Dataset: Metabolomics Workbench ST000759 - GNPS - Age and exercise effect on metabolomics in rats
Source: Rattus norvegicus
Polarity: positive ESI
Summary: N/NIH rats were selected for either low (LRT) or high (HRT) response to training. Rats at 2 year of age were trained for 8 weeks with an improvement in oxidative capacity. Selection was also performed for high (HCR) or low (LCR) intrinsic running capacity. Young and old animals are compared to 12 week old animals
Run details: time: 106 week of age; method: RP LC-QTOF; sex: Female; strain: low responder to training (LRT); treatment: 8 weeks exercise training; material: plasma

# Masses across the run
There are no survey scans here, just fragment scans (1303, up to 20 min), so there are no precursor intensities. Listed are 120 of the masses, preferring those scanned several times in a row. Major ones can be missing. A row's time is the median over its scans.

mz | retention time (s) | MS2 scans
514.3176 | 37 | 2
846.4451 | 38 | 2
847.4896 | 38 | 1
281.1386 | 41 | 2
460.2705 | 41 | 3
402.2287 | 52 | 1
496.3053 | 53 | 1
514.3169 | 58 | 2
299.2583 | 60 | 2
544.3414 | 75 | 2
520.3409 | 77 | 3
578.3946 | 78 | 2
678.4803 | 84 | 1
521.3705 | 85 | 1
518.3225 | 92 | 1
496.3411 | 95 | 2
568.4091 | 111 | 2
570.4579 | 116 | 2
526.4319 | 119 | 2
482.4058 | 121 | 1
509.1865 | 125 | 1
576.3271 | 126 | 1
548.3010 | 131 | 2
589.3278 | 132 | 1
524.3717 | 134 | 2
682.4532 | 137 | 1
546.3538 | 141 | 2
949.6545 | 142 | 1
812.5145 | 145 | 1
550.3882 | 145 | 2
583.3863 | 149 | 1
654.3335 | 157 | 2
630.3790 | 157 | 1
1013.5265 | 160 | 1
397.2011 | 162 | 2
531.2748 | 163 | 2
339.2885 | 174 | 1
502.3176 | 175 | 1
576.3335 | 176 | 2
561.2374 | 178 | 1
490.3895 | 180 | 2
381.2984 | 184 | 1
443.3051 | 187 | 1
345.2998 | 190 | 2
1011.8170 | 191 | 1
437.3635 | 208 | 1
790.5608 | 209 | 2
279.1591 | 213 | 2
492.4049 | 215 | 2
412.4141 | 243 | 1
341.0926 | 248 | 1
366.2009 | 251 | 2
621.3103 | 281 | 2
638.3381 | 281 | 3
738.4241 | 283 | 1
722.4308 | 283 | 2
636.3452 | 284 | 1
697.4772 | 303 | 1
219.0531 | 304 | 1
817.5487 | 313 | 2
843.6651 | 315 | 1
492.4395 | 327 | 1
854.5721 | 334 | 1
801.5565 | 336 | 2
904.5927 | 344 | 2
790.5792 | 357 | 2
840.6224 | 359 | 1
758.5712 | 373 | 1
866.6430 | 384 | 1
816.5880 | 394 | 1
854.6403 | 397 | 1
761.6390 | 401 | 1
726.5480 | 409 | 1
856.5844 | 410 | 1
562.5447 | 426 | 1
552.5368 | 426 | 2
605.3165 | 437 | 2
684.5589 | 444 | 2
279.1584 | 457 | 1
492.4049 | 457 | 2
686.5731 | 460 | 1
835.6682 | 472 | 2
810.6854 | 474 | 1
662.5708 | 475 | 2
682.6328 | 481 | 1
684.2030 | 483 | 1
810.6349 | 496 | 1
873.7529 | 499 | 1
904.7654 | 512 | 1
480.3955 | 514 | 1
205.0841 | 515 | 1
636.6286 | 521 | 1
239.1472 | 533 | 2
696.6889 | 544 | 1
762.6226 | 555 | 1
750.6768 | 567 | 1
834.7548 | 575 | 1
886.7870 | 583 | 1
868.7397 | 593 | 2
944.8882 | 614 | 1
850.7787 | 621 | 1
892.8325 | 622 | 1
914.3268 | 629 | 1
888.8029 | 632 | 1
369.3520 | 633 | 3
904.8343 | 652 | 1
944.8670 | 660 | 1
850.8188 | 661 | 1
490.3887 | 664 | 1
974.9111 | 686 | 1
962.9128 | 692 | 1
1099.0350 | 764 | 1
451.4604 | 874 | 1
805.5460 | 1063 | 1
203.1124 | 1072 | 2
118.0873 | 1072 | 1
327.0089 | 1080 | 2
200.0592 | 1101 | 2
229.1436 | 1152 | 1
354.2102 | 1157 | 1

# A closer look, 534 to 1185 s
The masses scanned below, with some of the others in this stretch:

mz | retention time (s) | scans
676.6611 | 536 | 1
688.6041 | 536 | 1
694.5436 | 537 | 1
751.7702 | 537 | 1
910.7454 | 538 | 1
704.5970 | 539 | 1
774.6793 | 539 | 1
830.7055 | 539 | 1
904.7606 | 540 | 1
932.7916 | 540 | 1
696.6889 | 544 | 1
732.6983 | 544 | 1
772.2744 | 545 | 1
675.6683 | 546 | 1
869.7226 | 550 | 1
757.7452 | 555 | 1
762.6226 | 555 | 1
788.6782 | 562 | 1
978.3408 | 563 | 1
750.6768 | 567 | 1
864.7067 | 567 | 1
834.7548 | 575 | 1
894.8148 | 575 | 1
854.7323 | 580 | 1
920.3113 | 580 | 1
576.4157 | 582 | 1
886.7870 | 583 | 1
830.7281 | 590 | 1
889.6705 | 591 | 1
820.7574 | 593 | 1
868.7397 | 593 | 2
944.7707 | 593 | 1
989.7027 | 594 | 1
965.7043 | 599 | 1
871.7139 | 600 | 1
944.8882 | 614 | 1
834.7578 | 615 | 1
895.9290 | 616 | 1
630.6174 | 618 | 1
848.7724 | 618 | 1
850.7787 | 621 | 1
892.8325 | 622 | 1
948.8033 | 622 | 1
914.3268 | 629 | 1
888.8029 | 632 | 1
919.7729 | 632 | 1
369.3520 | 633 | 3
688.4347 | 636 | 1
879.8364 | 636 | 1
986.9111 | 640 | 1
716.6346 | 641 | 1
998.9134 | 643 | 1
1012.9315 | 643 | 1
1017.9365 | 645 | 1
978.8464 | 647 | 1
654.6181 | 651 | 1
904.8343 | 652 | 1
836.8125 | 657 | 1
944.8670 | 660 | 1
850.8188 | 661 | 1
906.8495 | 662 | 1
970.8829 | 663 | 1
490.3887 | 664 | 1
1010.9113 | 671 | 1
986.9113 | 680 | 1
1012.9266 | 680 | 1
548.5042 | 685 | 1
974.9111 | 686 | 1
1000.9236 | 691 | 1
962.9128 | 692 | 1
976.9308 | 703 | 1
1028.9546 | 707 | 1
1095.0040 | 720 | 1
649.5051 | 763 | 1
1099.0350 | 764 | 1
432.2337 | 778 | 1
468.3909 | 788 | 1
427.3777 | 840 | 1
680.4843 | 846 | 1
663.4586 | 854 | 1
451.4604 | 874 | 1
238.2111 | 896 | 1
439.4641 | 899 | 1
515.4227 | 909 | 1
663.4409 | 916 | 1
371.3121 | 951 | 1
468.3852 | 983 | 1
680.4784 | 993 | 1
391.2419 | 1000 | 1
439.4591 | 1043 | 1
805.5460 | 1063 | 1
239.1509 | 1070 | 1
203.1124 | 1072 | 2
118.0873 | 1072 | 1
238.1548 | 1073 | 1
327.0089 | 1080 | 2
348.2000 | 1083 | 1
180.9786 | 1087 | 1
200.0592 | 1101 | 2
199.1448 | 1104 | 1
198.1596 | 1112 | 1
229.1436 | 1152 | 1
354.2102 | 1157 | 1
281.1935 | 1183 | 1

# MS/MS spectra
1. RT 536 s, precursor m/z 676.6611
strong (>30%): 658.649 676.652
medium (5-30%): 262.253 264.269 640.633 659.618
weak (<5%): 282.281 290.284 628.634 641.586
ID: Tentatively the lipid Cer 44:2;O2 (C44H85NO3, [M+H]+). (p = 0.57).
Peak assignments:
  658.649: C44H84NO2+ (H2O lost)
  282.281: C18H36NO+
  264.269: C18H34N+
  262.253: C18H32N+

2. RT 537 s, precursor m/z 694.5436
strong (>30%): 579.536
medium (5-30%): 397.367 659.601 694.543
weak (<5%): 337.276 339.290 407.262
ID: Tentative composition C37H77NO8P+.

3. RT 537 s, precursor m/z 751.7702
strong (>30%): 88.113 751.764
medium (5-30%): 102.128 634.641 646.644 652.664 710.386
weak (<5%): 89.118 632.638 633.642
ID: Small ions: 102.128 C6H16N+, 88.113 C5H14N+.

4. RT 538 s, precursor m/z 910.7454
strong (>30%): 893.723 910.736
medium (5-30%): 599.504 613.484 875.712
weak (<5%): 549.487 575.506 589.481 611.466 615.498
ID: Neutral losses: NH3 to 893.723, H2O + NH3 to 875.712. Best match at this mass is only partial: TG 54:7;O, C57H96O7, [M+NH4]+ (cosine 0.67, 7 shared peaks). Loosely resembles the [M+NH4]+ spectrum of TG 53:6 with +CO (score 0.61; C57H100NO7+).

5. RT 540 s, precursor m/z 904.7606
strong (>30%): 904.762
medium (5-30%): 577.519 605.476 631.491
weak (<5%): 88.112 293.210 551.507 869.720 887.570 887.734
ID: Ion formula C55H102NO8+; adduct and structure open. (p = 0.99).
Peak assignments:
  904.762: precursor
  887.734: C55H99O8+ (NH3 lost)
  605.476: C37H65O6+
  577.519: C37H69O4+
  293.210: C18H29O3+

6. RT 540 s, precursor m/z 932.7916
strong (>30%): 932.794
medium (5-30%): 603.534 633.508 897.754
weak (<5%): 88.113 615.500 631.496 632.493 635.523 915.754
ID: Tentative composition C57H106NO8+. (p = 0.65).
Peak assignments:
  932.794: precursor
  897.754: C57H101O7+ (H2O + NH3 lost)
  635.523: C39H71O6+
  633.508: C39H69O6+
  632.493: C38H66NO6+
  631.496: C39H67O6+
  615.500: C39H67O5+
  603.534: C39H71O4+

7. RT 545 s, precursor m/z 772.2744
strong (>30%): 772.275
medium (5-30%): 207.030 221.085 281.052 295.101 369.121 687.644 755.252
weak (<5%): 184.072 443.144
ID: Likely siloxane background ion. (p = 0.95)

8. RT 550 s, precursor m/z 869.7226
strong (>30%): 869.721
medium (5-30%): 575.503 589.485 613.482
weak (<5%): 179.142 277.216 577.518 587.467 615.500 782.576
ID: Tentative composition C55H97O7+.
Peak assignments:
  869.721: precursor
  615.500: C39H67O5+
  613.482: C39H65O5+
  589.485: C37H65O5+
  587.467: C37H63O5+
  575.503: C37H67O4+
  277.216: C18H29O2+

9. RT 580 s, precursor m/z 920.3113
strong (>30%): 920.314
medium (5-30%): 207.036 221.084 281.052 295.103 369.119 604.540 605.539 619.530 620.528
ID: Likely siloxane background ion. This scan alone may not settle the call. (p = 0.93)

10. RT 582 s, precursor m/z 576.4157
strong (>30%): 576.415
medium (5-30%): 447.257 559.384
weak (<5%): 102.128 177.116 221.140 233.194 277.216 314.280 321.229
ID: Small ions: 102.128 C6H16N+.

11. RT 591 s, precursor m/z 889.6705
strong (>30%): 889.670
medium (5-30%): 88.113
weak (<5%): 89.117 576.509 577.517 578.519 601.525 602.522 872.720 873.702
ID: Tentative composition C55H94KO6+. This ion alone may not settle the call.

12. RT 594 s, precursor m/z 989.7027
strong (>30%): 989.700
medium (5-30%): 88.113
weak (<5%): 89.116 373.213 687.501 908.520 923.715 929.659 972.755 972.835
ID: Tentative composition C63H98KO6+. This ion alone may not settle the call.

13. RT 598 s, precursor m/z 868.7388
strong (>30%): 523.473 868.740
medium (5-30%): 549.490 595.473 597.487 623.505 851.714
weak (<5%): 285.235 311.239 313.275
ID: triacylglycerol; TG 52:6; C55H94O6; [M+NH4]+.
Peak assignments:
  868.740: precursor
  851.714: C55H95O6+ (NH3 lost)
  623.505: C41H67O4+
  597.487: C39H65O4+
  595.473: C39H63O4+
  549.490: C35H65O4+
  523.473: C33H63O4+
  313.275: C19H37O3+
  311.239: C22H31O+

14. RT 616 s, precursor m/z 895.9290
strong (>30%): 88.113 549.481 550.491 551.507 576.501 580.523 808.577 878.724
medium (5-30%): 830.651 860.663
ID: Small ions: 88.113 C5H14N+.

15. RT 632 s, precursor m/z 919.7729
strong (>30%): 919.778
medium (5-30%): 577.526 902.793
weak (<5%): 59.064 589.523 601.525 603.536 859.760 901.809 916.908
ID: Ion formula C58H104NaO6+; adduct and structure open. This ion alone may not settle the call.

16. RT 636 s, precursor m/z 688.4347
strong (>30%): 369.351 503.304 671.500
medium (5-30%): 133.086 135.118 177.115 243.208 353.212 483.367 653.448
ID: Small ions: 135.118 C10H15+, 133.086 C6H13O3+.

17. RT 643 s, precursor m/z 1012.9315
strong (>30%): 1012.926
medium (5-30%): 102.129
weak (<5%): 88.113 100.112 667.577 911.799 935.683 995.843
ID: Small ions: 102.129 C6H16N+, 100.112 C6H14N+.

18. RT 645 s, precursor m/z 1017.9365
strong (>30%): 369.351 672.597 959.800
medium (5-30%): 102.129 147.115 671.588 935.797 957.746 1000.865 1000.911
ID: Neutral losses: NH3 to 1000.911. Small ions: 102.129 C6H16N+.

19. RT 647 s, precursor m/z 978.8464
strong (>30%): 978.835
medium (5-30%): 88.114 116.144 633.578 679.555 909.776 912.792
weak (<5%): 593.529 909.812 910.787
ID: Tentative composition C63H112NO6+.

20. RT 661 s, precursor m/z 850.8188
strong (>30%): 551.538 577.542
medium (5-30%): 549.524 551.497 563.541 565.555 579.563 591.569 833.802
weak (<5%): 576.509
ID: Ion formula C54H108NO5+; adduct and structure open. This scan alone may not settle the call. (p = 0.92).
Peak assignments:
  833.802: C54H105O5+ (NH3 lost)
  565.555: C37H73O3+
  563.541: C37H71O3+
  549.524: C36H69O3+

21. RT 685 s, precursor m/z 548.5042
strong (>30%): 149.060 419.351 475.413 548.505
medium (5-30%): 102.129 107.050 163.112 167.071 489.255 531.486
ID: Small ions: 163.112 C11H15O+, 107.050 C7H7O+, 102.129 C6H16N+.

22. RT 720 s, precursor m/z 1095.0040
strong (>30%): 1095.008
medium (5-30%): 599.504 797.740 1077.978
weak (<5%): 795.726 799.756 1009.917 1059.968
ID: Tentative composition C71H132NO6+.
Peak assignments:
  1095.008: precursor
  1077.978: C71H129O6+ (NH3 lost)
  1009.917: C66H121O6+ (C5H11N lost)
  799.756: C53H99O4+
  797.740: C53H97O4+
  795.726: C53H95O4+

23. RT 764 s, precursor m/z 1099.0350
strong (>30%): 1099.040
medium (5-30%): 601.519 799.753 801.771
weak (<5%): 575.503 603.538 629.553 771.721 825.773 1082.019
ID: Tentative composition C71H136NO6+.
Peak assignments:
  1099.040: precursor
  825.773: C55H101O4+
  801.771: C53H101O4+
  799.753: C53H99O4+
  771.721: C51H95O4+
  629.553: C41H73O4+

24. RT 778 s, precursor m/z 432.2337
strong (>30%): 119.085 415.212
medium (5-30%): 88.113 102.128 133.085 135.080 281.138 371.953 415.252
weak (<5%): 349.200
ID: Small ions: 119.085 C9H11+, 102.128 C6H16N+, 88.113 C5H14N+.

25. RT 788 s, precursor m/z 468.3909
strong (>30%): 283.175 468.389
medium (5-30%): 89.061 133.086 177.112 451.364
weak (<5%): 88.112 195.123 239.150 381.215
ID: Tentatively Hexaethylene glycol monododecyl ether, CCCCCCCCCCCCOCCOCCOCCOCCOCCOCCO or a related isomer (C24H50O7, [M+NH4]+). (p = 0.51). Class: Organooxygen compounds.
Peak assignments:
  468.389: precursor
  451.364: C24H51O7+ (NH3 lost)
  283.175: C12H27O7+
Chance of each structure for C24H50O7 [M+NH4]+:
  Hexaethylene glycol monododecyl ether, CCCCCCCCCCCCOCCOCCOCCOCCOCCOCCO (0.27)
  CCCCCCCCCCC(C)OCCOCCOCCOCCOCCOCCO (in silico) (0.04)
  CCCCCCCC(CCCC)OCCOCCOCCOCCOCCOCCO (0.03)
  other (0.66)

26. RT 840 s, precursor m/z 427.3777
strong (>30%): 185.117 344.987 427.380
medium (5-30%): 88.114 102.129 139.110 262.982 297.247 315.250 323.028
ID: Small ions: 102.129 C6H16N+.

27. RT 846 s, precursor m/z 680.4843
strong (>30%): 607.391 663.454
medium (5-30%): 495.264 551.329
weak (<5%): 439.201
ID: Likely Tris(2,4-di-tert-butylphenyl)phosphate, CC(C)(C)c1ccc(OP(=O)(Oc2ccc(C(C)(C)C)cc2C(C)(C)C)Oc2ccc(C(C)(C)C)cc2C(C)(C)C)c(C(C)(C)C)c1 or a close isomer (C42H63O4P, [M+NH4]+). (p = 0.75).
Peak assignments:
  663.454: C42H64O4P+ (NH3 lost)
  607.391: C38H56O4P+ (C4H11N lost)
  551.329: C34H48O4P+
Chance of each structure for C42H63O4P [M+NH4]+:
  Tris(2,4-di-tert-butylphenyl)phosphate, CC(C)(C)c1ccc(OP(=O)(Oc2ccc(C(C)(C)C)cc2C(C)(C)C)Oc2ccc(C(C)(C)C)cc2C(C)(C)C)c(C(C)(C)C)c1 (0.36)
  other (0.64)

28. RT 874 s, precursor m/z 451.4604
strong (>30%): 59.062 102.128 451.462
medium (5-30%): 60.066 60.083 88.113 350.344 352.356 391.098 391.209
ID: Small ions: 102.128 C6H16N+, 88.113 C5H14N+.

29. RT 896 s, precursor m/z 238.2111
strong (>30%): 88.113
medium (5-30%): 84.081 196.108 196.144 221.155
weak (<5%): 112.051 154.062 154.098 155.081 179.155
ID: Unassigned.

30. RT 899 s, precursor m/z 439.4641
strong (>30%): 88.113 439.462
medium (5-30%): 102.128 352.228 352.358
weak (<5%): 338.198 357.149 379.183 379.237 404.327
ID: Small ions: 102.128 C6H16N+, 88.113 C5H14N+. Tentative formulas, best first: C28H59N2O+ 0.25.

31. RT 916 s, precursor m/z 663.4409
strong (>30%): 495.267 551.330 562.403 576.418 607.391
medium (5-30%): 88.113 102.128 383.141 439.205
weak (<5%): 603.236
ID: Small ions: 102.128 C6H16N+, 88.113 C5H14N+.

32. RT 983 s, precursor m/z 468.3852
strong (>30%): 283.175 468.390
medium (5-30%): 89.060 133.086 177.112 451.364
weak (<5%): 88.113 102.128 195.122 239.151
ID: Small ions: 89.060 C4H9O2+, 88.113 C5H14N+.

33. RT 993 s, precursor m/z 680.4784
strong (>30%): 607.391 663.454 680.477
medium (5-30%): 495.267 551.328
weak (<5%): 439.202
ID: Likely Tris(2,4-di-tert-butylphenyl)phosphate, CC(C)(C)c1ccc(OP(=O)(Oc2ccc(C(C)(C)C)cc2C(C)(C)C)Oc2ccc(C(C)(C)C)cc2C(C)(C)C)c(C(C)(C)C)c1 (C42H63O4P, [M+NH4]+). (p = 0.73).
Peak assignments:
  680.477: precursor
  663.454: C42H64O4P+ (NH3 lost)
  607.391: C38H56O4P+ (C4H11N lost)
  551.328: C34H48O4P+
  495.267: C30H40O4P+
Chance of each structure for C42H63O4P [M+NH4]+:
  Tris(2,4-di-tert-butylphenyl)phosphate, CC(C)(C)c1ccc(OP(=O)(Oc2ccc(C(C)(C)C)cc2C(C)(C)C)Oc2ccc(C(C)(C)C)cc2C(C)(C)C)c(C(C)(C)C)c1 (0.73)
  tris(3,5-ditert-butylphenyl) phosphate, CC(C)(C)c1cc(OP(=O)(Oc2cc(C(C)(C)C)cc(C(C)(C)C)c2)Oc2cc(C(C)(C)C)cc(C(C)(C)C)c2)cc(C(C)(C)C)c1 (0.04)
  other (0.23)

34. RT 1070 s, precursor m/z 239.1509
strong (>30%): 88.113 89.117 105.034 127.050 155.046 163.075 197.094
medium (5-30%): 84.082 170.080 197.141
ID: Neutral losses: C2H2O to 197.141. Small ions: 127.050 C5H7N2O2+, 88.113 C5H14N+.

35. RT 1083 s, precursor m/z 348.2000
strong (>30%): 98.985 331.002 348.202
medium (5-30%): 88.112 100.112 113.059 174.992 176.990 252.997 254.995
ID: Small ions: 100.112 C6H14N+, 88.112 C5H14N+.

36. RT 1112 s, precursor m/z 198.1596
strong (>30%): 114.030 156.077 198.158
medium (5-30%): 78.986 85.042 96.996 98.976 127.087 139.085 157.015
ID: Small ions: 127.087 C6H11N2O+.

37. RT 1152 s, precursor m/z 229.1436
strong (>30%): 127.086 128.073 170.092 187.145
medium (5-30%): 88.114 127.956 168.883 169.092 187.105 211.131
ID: Small ions: 170.092 C7H12N3O2+.

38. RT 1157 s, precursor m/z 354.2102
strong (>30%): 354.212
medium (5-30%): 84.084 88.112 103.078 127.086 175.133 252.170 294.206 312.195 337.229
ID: Small ions: 88.112 C5H14N+.

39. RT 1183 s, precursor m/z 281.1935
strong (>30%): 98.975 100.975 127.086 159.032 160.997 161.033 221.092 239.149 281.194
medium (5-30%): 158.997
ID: No annotation.

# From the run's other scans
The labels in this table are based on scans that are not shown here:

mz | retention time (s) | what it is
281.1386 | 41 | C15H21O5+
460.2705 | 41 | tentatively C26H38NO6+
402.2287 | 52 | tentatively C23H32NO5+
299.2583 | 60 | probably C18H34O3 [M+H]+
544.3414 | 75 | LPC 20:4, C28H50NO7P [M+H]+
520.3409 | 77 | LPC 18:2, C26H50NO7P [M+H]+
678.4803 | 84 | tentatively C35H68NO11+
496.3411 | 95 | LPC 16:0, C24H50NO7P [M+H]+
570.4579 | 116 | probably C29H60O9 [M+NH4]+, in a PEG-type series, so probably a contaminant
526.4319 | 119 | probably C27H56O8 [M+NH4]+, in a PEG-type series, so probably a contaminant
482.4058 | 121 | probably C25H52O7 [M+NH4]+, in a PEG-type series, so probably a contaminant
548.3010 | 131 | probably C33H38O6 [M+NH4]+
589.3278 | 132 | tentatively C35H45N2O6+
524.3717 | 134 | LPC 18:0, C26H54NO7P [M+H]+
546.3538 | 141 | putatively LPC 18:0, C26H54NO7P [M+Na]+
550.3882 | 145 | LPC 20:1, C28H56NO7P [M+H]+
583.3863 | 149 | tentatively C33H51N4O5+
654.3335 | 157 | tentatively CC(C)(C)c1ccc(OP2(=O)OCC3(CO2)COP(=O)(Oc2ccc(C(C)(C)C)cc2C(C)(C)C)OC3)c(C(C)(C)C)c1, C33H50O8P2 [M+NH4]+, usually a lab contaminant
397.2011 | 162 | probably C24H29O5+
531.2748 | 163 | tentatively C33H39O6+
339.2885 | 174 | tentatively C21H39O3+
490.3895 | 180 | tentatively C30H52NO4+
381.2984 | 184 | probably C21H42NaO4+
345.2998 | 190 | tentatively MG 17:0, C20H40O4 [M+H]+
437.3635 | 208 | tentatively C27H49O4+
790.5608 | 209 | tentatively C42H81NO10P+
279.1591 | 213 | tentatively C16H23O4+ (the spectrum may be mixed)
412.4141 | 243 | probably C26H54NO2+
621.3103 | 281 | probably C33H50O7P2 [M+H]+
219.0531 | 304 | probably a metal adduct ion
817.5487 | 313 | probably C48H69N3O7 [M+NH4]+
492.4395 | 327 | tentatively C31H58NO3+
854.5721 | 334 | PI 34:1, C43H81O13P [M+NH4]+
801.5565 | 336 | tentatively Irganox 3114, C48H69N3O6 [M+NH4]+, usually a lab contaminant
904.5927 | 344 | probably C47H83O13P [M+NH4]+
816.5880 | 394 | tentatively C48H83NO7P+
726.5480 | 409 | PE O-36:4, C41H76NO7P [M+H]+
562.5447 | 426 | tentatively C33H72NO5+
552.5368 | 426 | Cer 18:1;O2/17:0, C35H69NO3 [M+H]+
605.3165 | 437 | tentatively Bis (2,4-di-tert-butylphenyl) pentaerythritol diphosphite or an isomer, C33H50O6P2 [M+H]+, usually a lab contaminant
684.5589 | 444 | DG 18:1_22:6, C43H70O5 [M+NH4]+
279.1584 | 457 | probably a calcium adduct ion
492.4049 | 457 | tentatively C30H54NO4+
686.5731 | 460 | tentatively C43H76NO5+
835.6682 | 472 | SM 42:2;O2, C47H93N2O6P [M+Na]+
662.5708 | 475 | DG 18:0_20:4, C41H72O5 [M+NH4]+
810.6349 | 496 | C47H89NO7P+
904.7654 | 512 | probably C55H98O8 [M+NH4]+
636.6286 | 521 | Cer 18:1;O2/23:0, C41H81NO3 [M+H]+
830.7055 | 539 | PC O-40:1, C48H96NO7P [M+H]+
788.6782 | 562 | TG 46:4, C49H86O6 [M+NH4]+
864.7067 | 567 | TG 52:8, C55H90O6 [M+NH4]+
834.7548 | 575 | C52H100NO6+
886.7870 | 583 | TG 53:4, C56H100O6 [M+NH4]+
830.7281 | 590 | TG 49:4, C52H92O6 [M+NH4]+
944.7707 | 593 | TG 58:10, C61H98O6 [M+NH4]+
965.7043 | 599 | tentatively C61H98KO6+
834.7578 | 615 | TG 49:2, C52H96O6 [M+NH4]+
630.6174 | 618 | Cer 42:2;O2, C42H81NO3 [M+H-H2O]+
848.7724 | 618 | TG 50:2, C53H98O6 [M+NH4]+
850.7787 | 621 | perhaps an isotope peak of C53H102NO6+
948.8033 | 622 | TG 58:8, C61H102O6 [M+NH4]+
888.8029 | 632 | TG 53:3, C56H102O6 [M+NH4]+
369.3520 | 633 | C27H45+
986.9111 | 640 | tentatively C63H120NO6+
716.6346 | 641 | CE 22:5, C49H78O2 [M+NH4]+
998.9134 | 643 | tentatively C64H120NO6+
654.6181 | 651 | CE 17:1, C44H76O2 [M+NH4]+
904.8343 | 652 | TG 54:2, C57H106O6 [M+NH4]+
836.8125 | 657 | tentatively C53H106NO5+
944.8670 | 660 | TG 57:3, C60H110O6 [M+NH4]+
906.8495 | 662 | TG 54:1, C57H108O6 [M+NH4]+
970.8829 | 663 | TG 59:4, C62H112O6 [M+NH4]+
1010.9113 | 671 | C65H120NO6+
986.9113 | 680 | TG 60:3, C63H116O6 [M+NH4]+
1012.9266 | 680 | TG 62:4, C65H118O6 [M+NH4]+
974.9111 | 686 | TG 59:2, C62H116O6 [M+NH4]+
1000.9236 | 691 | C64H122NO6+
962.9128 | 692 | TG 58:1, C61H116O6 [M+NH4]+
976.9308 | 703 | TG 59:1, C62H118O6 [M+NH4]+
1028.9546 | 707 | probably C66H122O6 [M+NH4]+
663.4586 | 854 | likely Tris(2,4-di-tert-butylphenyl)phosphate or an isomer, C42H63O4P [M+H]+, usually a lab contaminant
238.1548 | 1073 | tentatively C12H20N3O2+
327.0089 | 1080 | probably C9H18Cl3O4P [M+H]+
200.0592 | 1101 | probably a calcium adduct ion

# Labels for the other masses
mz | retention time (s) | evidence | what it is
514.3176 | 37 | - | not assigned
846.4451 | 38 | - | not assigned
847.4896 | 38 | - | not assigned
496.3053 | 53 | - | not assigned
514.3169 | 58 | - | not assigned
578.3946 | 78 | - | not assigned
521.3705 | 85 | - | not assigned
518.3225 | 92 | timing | probably [M+Na]+ of the molecule that gives 496.3411 (LPC 16:0)
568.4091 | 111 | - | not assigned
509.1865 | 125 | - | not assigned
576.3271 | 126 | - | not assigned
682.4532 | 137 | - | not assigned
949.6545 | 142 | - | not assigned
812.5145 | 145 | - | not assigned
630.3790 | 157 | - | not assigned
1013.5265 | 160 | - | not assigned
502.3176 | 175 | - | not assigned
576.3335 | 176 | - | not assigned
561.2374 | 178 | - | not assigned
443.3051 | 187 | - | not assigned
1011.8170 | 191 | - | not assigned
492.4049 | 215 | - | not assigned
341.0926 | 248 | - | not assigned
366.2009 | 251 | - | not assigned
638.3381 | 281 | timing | probably [M+NH4]+ of the molecule that gives 621.3103 (C33H50O7P2)
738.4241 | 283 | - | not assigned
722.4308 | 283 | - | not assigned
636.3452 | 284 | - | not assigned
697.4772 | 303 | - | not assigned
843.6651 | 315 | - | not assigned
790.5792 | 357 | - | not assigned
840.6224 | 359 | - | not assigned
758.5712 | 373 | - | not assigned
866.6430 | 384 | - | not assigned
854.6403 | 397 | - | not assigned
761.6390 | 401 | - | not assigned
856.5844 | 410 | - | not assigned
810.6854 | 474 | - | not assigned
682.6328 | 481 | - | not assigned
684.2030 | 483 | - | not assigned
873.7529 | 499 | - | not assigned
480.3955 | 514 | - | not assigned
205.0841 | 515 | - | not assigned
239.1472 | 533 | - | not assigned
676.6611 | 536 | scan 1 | tentatively Cer 44:2;O2, C44H85NO3 [M+H]+
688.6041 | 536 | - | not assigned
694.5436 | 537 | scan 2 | tentatively C37H77NO8P+
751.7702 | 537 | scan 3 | not assigned
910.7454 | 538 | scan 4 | not assigned
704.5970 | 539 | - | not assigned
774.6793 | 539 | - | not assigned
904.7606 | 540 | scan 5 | C55H102NO8+
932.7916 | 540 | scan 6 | tentatively C57H106NO8+
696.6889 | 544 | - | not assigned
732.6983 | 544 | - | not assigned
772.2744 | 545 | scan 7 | probably a siloxane background ion
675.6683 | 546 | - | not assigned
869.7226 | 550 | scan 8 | tentatively C55H97O7+
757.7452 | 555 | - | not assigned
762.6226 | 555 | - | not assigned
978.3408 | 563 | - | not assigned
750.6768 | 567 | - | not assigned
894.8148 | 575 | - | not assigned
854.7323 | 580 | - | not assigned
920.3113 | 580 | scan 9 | probably a siloxane background ion
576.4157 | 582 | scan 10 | not assigned
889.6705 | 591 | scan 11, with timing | probably [M+K]+ of the molecule that gives 868.7397 (TG 52:6)
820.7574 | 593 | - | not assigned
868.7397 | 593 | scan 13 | TG 52:6, C55H94O6 [M+NH4]+
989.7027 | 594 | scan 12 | tentatively C63H98KO6+
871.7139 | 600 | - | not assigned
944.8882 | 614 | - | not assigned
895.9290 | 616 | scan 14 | not assigned
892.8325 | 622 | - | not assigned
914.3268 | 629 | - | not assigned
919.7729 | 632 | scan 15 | probably C58H104NaO6+
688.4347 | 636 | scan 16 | not assigned
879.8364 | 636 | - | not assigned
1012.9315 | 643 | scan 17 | not assigned
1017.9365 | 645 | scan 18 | not assigned
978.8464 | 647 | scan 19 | tentatively C63H112NO6+
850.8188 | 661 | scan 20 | probably C54H108NO5+
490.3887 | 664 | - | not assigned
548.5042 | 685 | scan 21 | not assigned
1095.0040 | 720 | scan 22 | tentatively C71H132NO6+
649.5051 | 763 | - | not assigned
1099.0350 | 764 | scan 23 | tentatively C71H136NO6+
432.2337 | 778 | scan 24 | not assigned
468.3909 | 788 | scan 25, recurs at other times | tentatively Hexaethylene glycol monododecyl ether or an isomer, C24H50O7 [M+NH4]+, usually a lab contaminant (perhaps background, or a peak's tail)
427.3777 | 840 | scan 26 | not assigned
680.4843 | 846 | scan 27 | likely Tris(2,4-di-tert-butylphenyl)phosphate or an isomer, C42H63O4P [M+NH4]+, usually a lab contaminant
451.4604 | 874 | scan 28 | not assigned
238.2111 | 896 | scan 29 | not assigned
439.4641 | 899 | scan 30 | not assigned
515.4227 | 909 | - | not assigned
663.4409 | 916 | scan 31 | not assigned
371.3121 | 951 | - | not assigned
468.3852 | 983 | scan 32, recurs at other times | not assigned (perhaps background, or a peak's tail)
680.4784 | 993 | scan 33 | likely Tris(2,4-di-tert-butylphenyl)phosphate, C42H63O4P [M+NH4]+, usually a lab contaminant
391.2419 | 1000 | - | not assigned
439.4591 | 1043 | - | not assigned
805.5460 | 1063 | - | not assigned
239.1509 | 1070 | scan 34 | not assigned
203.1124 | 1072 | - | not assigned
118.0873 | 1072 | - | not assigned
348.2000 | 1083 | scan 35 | not assigned
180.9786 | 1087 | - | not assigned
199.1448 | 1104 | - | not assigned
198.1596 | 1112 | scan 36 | not assigned
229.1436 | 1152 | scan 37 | not assigned
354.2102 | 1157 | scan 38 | not assigned
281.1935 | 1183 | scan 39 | not assigned

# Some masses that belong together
- At 95 s, 2 masses probably come from one molecule, LPC 16:0 (C24H50NO7P): 496.3411 [M+H]+ and 518.3225 [M+Na]+.
- At 281 s, 2 masses probably come from one molecule, C33H50O7P2: 621.3103 [M+H]+ and 638.3381 [M+NH4]+.
- At 593 s, 2 masses probably come from one molecule, TG 52:6 (C55H94O6): 868.7397 [M+NH4]+ and 889.6705 [M+K]+.